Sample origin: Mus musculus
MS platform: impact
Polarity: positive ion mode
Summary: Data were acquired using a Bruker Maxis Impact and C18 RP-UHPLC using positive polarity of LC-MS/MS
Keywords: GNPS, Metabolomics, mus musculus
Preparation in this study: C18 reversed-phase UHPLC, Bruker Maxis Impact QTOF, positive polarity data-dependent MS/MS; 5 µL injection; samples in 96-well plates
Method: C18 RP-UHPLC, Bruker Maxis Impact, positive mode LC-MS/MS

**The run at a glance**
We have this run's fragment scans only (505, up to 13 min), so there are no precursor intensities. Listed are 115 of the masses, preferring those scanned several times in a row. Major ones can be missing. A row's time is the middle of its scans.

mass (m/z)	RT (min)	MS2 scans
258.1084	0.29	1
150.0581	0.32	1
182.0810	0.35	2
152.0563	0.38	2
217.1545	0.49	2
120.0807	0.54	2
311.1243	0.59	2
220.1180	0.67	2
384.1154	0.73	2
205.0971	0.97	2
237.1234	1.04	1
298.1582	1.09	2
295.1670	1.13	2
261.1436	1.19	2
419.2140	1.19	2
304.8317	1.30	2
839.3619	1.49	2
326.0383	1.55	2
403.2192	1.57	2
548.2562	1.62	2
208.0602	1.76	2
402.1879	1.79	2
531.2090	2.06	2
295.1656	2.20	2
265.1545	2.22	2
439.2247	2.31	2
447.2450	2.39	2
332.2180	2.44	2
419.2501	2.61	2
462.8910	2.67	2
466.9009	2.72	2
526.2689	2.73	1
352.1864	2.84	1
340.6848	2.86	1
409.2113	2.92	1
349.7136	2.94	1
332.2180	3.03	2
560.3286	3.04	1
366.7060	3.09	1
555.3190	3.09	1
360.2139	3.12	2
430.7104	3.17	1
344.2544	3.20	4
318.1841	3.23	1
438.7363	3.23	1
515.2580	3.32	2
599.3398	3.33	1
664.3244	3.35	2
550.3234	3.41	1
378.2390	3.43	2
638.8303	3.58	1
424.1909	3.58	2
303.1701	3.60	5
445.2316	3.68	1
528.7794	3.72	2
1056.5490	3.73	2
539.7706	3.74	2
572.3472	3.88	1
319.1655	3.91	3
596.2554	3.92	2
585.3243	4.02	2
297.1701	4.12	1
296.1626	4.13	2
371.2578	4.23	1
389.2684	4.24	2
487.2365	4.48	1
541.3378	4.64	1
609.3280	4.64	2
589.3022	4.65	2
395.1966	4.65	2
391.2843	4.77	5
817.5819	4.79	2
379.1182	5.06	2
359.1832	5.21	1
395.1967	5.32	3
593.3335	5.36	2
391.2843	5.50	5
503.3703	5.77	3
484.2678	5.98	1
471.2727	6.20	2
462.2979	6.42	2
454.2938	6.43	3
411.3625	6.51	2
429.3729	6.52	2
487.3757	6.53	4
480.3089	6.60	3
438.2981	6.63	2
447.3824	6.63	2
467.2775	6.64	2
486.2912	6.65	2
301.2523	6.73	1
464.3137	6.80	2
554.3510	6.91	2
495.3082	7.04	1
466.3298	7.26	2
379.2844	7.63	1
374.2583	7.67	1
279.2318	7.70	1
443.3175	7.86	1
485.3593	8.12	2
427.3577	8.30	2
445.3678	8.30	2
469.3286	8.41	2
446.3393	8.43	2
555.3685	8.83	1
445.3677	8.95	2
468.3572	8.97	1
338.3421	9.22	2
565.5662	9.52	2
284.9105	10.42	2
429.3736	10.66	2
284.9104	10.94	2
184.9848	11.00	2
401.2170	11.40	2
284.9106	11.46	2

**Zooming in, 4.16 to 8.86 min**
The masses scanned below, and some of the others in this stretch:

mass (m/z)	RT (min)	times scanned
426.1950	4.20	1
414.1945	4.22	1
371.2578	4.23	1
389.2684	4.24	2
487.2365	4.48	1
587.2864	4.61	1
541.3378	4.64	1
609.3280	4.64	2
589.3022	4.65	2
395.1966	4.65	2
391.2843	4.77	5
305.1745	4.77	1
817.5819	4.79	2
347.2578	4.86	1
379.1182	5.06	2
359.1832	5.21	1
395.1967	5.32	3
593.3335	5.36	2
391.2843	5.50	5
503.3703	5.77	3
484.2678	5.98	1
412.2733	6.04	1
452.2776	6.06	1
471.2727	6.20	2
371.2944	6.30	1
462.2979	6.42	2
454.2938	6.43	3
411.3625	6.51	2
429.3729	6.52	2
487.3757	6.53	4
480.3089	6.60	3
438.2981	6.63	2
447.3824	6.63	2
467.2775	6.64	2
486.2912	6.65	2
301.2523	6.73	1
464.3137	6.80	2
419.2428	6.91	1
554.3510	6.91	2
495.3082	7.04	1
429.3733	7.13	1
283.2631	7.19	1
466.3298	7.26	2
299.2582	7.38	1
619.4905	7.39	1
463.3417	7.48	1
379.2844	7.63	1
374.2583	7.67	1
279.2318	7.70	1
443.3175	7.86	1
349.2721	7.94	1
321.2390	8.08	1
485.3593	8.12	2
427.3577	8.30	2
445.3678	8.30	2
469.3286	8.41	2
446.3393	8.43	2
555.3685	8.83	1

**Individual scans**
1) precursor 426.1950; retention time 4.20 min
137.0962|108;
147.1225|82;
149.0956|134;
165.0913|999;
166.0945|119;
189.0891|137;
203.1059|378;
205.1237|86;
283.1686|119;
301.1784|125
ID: Composition C21H32NO6S+; not identified further. Estimated probability 0.90.
Peak assignments:
- 137.0962 C9H13O+
- 149.0956 C10H13O+
- 165.0913 C10H13O2+
- 203.1059 C13H15O2+
- 283.1686 C19H23O2+
- 301.1784 C19H25O3+ (loss of C2H7NO3S)

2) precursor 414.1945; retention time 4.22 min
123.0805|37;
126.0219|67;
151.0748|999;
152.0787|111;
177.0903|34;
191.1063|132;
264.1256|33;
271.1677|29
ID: Composition C20H32NO6S+; not identified further. Estimated probability 0.97. Likely class: Benzopyrans.
Peak assignments:
- 126.0219 C2H8NO3S+
- 151.0748 C9H11O2+
- 191.1063 C12H15O2+

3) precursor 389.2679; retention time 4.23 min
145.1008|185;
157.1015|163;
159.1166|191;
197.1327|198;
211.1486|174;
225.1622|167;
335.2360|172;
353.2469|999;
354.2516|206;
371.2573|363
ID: Composition C24H37O4+; not identified further. Estimated probability 1.00. Likely class: Steroids and steroid derivatives.
Peak assignments:
- 145.1008 C11H13+
- 157.1015 C12H13+
- 159.1166 C12H15+
- 197.1327 C15H17+ (loss of C9H20O4)
- 211.1486 C16H19+ (loss of C8H18O4)
- 335.2360 C24H31O+ (loss of 3 H2O)
- 353.2469 C24H33O2+ (loss of 2 H2O)
- 371.2573 C24H35O3+ (loss of H2O)
Structure candidates, most likely first:
- 0.04 3beta-Hydroxy-11-oxo-5beta-chol-8-en-24-oic Acid, CC(CCC(=O)O)C1CCC2C3=C(C(=O)CC21C)C1(C)CCC(O)CC1CC3 as [M+H]+
- 0.04 3,12-Diketocholanic acid, CC(CCC(=O)O)C1CCC2C3CCC4CC(=O)CCC4(C)C3CC(=O)C12C as [M+H]+
- 0.03 3beta,7alpha,12alpha-Trihydroxychol-5-en-24-oic Acid, CC(CCC(=O)O)C1CCC2C3C(O)C=C4CC(O)CCC4(C)C3CC(O)C12C as [M+H-H2O]+
- 0.89 none of these

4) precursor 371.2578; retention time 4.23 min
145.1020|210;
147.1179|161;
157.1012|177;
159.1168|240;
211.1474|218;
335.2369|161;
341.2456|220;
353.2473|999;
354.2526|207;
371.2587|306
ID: Composition C24H35O3+; not identified further. Estimated probability 1.00. Likely class: Steroids and steroid derivatives.
Peak assignments:
- 145.1020 C11H13+
- 157.1012 C12H13+
- 159.1168 C12H15+
- 211.1474 C16H19+ (loss of C8H16O3)
- 335.2369 C24H31O+ (loss of 2 H2O)
- 353.2473 C24H33O2+ (loss of H2O)
- 371.2587 C24H35O3+ (precursor)

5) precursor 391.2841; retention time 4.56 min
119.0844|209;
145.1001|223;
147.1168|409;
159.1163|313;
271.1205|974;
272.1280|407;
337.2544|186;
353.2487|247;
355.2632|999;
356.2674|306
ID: Composition C24H39O4+; not identified further. Estimated probability 0.96. Likely class: Steroids and steroid derivatives.
Peak assignments:
- 145.1001 C11H13+
- 147.1168 C11H15+
- 159.1163 C12H15+
- 355.2632 C24H35O2+ (loss of 2 H2O)
Structure candidates for C24H38O4 [M+H]+, most likely first:
- 0.06 3alpha,12beta-Dihydroxy-5beta-chol-9(11)-en-24-oic Acid, CC(CCC(=O)O)C1CCC2C3CCC4CC(O)CCC4(C)C3=CC(O)C12C
- 0.04 3beta,7alpha-Dihydroxychol-4-en-24-oic Acid, CC(CCC(=O)O)C1CCC2C3C(O)CC4=CC(O)CCC4(C)C3CCC12C
- 0.90 none of these

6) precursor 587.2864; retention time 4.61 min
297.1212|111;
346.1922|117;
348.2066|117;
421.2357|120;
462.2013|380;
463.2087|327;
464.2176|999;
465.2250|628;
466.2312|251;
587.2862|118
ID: C33H39N4O6+; most likely C33H38N4O6 as [M+H]+. No structure assigned. Estimated probability 0.94. Likely class: Tetrapyrroles and derivatives.
Peak assignments:
- 297.1212 C14H19NO6+•
- 348.2066 C22H26N3O+
- 462.2013 C26H28N3O5+ (loss of C7H11NO)
- 463.2087 C26H29N3O5+•
- 464.2176 C26H30N3O5+ (loss of C7H9NO)
- 587.2862 C33H39N4O6+ (precursor)

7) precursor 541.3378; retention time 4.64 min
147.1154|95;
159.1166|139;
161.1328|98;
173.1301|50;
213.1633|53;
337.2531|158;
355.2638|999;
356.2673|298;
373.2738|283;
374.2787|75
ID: Composition C29H49O9+; not identified further. A better scan would help confirm this. Much of the strong signal is not assigned to this ion.

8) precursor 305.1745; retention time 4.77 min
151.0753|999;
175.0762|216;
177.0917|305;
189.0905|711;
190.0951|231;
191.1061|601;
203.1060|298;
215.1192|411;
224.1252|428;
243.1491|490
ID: Composition C18H25O4+; not identified further. Estimated probability 0.97.
Peak assignments:
- 151.0753 C9H11O2+ (loss of C9H14O2)
- 175.0762 C11H11O2+ (loss of C7H14O2)
- 177.0917 C11H13O2+ (loss of C7H12O2)
- 189.0905 C12H13O2+ (loss of C6H12O2)
- 191.1061 C12H15O2+ (loss of C6H10O2)
- 203.1060 C13H15O2+ (loss of C5H10O2)
Structure candidates for C18H24O4 [M+H]+, most likely first:
- 0.04 CCC(C1CCc2cc(OC)ccc2C1=O)C(C)(C)C(=O)O
- 0.04 CCCCCCC(=CC1=C(C)C(=O)C(C)=C(C)C1=O)C(=O)O
- 0.04 CCCCC(=CC1=C(C)C(=O)C(C)=C(C)C1=O)C(=O)COC
- 0.88 none of these

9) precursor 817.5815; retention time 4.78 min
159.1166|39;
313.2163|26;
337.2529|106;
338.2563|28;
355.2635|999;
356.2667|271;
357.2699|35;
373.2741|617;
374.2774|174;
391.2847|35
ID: Composition C48H81O10+; not identified further. Estimated probability 1.00. Likely class: Steroids and steroid derivatives.
Peak assignments:
- 337.2529 C24H33O+
- 355.2635 C24H35O2+
- 373.2741 C24H37O3+

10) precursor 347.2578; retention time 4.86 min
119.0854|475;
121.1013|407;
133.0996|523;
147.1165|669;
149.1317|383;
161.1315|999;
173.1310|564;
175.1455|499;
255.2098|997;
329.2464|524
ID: Composition C22H35O3+; not identified further. Estimated probability 1.00. Likely class: Steroids and steroid derivatives.
Peak assignments:
- 119.0854 C9H11+
- 121.1013 C9H13+
- 147.1165 C11H15+
- 149.1317 C11H17+ (loss of C11H18O3)
- 161.1315 C12H17+ (loss of C10H18O3)
- 255.2098 C19H27+ (loss of C3H8O3)
- 329.2464 C22H33O2+ (loss of H2O)
Structure candidates, most likely first:
- 0.13 CC1C(=O)OC2CC3C4CCC5CC(O)CCC5(C)C4CCC3(C)C21 as [M+H]+
- 0.06 Dinordeoxycholic acid, CC(C(=O)O)C1CCC2C3CCC4CC(O)CCC4(C)C3CC(O)C12C as [M+H-H2O]+
- 0.04 Bis-nor-chenodeoxycholic-acid, CC(C(=O)O)C1CCC2C3C(O)CC4CC(O)CCC4(C)C3CCC12C as [M+H-H2O]+
- 0.77 none of these

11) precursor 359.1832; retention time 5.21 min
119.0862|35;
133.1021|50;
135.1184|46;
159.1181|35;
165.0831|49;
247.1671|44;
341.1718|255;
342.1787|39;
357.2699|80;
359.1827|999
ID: Composition C19H28NaO5+; not identified further. Estimated probability 0.92.
Peak assignments:
- 119.0862 C9H11+
- 247.1671 C14H24NaO2+ (loss of C5H4O3)
- 341.1718 C19H26NaO4+ (loss of H2O)
- 342.1787 C19H27NaO4+•
- 359.1827 C19H28NaO5+ (precursor)

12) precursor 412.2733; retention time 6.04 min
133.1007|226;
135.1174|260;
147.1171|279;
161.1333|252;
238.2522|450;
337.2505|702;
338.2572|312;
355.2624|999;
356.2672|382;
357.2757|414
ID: Fragments with one fitting formula: 147.1171 C11H15+, 133.1007 C10H13+.

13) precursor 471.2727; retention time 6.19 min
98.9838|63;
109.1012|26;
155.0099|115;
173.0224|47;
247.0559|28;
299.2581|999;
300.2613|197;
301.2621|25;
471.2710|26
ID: [M+H]+ of LPG 15:0, C21H43O9P. Estimated probability 0.96.
Peak assignments:
- 98.9838 H4O4P+
- 155.0099 C3H8O5P+
- 299.2581 C18H35O3+ (loss of C3H9O6P)
- 471.2710 C21H44O9P+ (precursor)

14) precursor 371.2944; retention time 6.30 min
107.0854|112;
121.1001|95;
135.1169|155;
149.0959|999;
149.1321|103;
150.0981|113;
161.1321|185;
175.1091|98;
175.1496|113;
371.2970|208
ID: C25H39O2+; most likely C25H42O4 as [M+H-2H2O]+. No structure assigned. Estimated probability 0.86. Likely class: Steroids and steroid derivatives.
Peak assignments:
- 107.0854 C8H11+
- 121.1001 C9H13+
- 135.1169 C10H15+
- 149.0959 C10H13O+
- 149.1321 C11H17+
- 161.1321 C12H17+
- 371.2970 C25H39O2+ (precursor)

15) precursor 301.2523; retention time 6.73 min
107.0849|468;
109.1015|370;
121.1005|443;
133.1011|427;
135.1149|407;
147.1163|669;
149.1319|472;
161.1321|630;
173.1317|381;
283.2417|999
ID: Composition C21H33O+; not identified further. Estimated probability 1.00. Likely class: Steroids and steroid derivatives.
Peak assignments:
- 107.0849 C8H11+ (loss of C13H22O)
- 109.1015 C8H13+ (loss of C13H20O)
- 121.1005 C9H13+ (loss of C12H20O)
- 133.1011 C10H13+ (loss of C11H20O)
- 147.1163 C11H15+ (loss of C10H18O)
- 149.1319 C11H17+ (loss of C10H16O)
- 161.1321 C12H17+ (loss of C9H16O)
- 173.1317 C13H17+ (loss of C8H16O)
- 283.2417 C21H31+ (loss of H2O)

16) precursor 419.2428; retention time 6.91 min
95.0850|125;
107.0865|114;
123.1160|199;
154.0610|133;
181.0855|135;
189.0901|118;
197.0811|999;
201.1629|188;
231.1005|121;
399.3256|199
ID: Composition C24H35O6+; not identified further. Estimated probability 0.99. Likely class: Prenol lipids.
Peak assignments:
- 95.0850 C7H11+
- 123.1160 C9H15+
- 181.0855 C10H13O3+
- 189.0901 C12H13O2+
- 197.0811 C10H13O4+
- 201.1629 C15H21+
- 231.1005 C14H15O3+ (loss of C10H20O3)

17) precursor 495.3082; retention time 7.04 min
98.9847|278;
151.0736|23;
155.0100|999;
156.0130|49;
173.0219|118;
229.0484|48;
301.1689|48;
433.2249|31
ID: C24H48O8P+; most likely C24H47O8P as [M+H]+. No structure assigned. Estimated probability 0.96. Likely class: Glycerophospholipids.
Peak assignments:
- 98.9847 H4O4P+
- 155.0100 C3H8O5P+

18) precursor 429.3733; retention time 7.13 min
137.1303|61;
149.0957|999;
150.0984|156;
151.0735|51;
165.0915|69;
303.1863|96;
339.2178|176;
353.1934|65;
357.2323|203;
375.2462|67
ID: Tentative composition C29H49O2+. A better scan would help confirm this. Estimated probability 0.74.
Peak assignments:
- 149.0957 C10H13O+
- 165.0915 C10H13O2+

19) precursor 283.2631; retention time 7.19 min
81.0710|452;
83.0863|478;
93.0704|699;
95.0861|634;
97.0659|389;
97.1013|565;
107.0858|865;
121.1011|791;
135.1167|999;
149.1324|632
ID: C18H35O2+; most likely C18H34O2 as [M+H]+. No structure assigned. Estimated probability 0.87. Likely class: Fatty Acyls.
Peak assignments:
- 83.0863 C6H11+
- 93.0704 C7H9+
- 95.0861 C7H11+ (loss of C11H24O2)
- 97.1013 C7H13+ (loss of C11H22O2)
- 107.0858 C8H11+
- 121.1011 C9H13+
- 135.1167 C10H15+
- 149.1324 C11H17+

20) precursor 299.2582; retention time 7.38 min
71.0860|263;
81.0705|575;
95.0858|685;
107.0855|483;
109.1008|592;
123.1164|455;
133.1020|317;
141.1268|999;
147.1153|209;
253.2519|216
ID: [M+H]+ of C18H34O3; best candidate, uncertain: 10-Oxooctadecanoic acid, CCCCCCCCC(=O)CCCCCCCCC(=O)O. Estimated probability 0.64. Likely class: Fatty Acyls.
Peak assignments:
- 71.0860 C5H11+
- 81.0705 C6H9+
- 95.0858 C7H11+
- 107.0855 C8H11+
- 109.1008 C8H13+ (loss of C10H22O3)
- 123.1164 C9H15+ (loss of C9H20O3)
- 133.1020 C10H13+
- 141.1268 C9H17O+ (loss of C9H18O2)
- 253.2519 C17H33O+ (loss of CH2O2)
Structure candidates for C18H34O3 [M+H]+, most likely first:
- 0.64 10-Oxooctadecanoic acid, CCCCCCCCC(=O)CCCCCCCCC(=O)O
- 0.36 none of these

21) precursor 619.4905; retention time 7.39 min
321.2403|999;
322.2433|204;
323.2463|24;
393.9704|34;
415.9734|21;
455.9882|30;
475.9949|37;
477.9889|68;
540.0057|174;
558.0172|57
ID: Appears at about the same time as scan 20, and together they fit one molecule, C18H34O3, as [M+H]+ there and [2M+Na]+ here. The ion is then C36H68NaO6+.
Peak assignments:
- 321.2403 C18H34NaO3+

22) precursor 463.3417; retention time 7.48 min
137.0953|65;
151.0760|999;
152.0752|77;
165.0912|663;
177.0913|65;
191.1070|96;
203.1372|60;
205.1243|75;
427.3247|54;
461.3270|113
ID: Composition C28H47O5+; not identified further. Estimated probability 0.97.
Peak assignments:
- 137.0953 C9H13O+
- 151.0760 C9H11O2+
- 165.0912 C10H13O2+
- 177.0913 C11H13O2+
- 191.1070 C12H15O2+

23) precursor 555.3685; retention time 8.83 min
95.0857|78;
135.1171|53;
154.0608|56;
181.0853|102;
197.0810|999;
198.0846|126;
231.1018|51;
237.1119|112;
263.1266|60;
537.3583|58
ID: Composition C34H51O6+; not identified further. Estimated probability 0.94.
Peak assignments:
- 95.0857 C7H11+
- 135.1171 C10H15+
- 181.0853 C10H13O3+
- 197.0810 C10H13O4+
- 231.1018 C14H15O3+
- 237.1119 C13H17O4+
- 263.1266 C15H19O4+
- 537.3583 C34H49O5+ (loss of H2O)

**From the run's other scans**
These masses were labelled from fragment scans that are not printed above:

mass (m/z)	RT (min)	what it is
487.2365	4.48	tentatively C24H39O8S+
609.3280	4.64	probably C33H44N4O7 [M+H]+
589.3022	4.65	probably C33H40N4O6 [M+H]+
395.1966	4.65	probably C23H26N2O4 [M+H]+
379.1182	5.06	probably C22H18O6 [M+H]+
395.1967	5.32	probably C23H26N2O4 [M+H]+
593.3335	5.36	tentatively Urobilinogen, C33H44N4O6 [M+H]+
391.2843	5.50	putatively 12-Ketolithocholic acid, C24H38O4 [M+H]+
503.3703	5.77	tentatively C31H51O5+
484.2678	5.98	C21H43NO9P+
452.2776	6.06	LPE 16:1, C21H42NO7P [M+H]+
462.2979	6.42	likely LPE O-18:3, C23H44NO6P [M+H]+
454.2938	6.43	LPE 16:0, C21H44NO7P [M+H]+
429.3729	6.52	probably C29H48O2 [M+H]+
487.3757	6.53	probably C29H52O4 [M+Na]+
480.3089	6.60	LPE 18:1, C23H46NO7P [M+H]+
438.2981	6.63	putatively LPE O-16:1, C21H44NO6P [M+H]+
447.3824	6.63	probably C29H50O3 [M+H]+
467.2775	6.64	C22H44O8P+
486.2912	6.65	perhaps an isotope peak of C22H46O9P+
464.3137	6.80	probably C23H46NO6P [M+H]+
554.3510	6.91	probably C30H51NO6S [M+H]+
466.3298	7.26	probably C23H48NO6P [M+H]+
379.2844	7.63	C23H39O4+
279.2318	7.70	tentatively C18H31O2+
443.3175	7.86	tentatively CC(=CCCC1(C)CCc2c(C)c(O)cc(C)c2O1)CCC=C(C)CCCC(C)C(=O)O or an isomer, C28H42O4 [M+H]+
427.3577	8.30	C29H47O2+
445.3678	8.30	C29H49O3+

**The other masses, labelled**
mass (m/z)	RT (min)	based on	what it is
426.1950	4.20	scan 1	C21H32NO6S+
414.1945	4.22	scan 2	C20H32NO6S+
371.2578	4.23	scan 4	C24H35O3+
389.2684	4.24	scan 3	C24H37O4+
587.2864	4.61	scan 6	probably C33H38N4O6 [M+H]+
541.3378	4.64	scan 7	probably C29H49O9+ (the spectrum may be mixed)
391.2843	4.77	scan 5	C24H39O4+
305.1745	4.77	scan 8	C18H25O4+
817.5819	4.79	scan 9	C48H81O10+
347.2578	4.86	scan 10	C22H35O3+
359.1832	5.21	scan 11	C19H28NaO5+
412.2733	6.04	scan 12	not assigned
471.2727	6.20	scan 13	LPG 15:0, C21H43O9P [M+H]+
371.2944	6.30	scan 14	probably C25H42O4 [M+H-2H2O]+
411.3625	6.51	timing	probably [M+H-H2O]+ of the molecule that gives 429.3729 (C29H48O2)
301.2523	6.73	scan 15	C21H33O+
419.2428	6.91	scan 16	C24H35O6+
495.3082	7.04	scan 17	probably C24H47O8P [M+H]+
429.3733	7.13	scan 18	tentatively C29H49O2+
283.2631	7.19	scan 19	probably C18H34O2 [M+H]+
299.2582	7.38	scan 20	tentatively 10-Oxooctadecanoic acid, C18H34O3 [M+H]+
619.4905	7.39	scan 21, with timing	probably [2M+Na]+ of the molecule that gives 299.2582 (tentatively 10-Oxooctadecanoic acid)
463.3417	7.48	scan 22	C28H47O5+
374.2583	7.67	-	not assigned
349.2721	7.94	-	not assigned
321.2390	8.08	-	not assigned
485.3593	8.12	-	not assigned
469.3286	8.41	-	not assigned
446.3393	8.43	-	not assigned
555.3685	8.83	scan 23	C34H51O6+

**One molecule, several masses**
- At 6.52 min, 2 masses probably come from one molecule, C29H48O2: 429.3729 [M+H]+ and 411.3625 [M+H-H2O]+.
- At 7.38 min, 2 masses probably come from one molecule, tentatively 10-Oxooctadecanoic acid (C18H34O3): 299.2582 [M+H]+ and 619.4905 [2M+Na]+.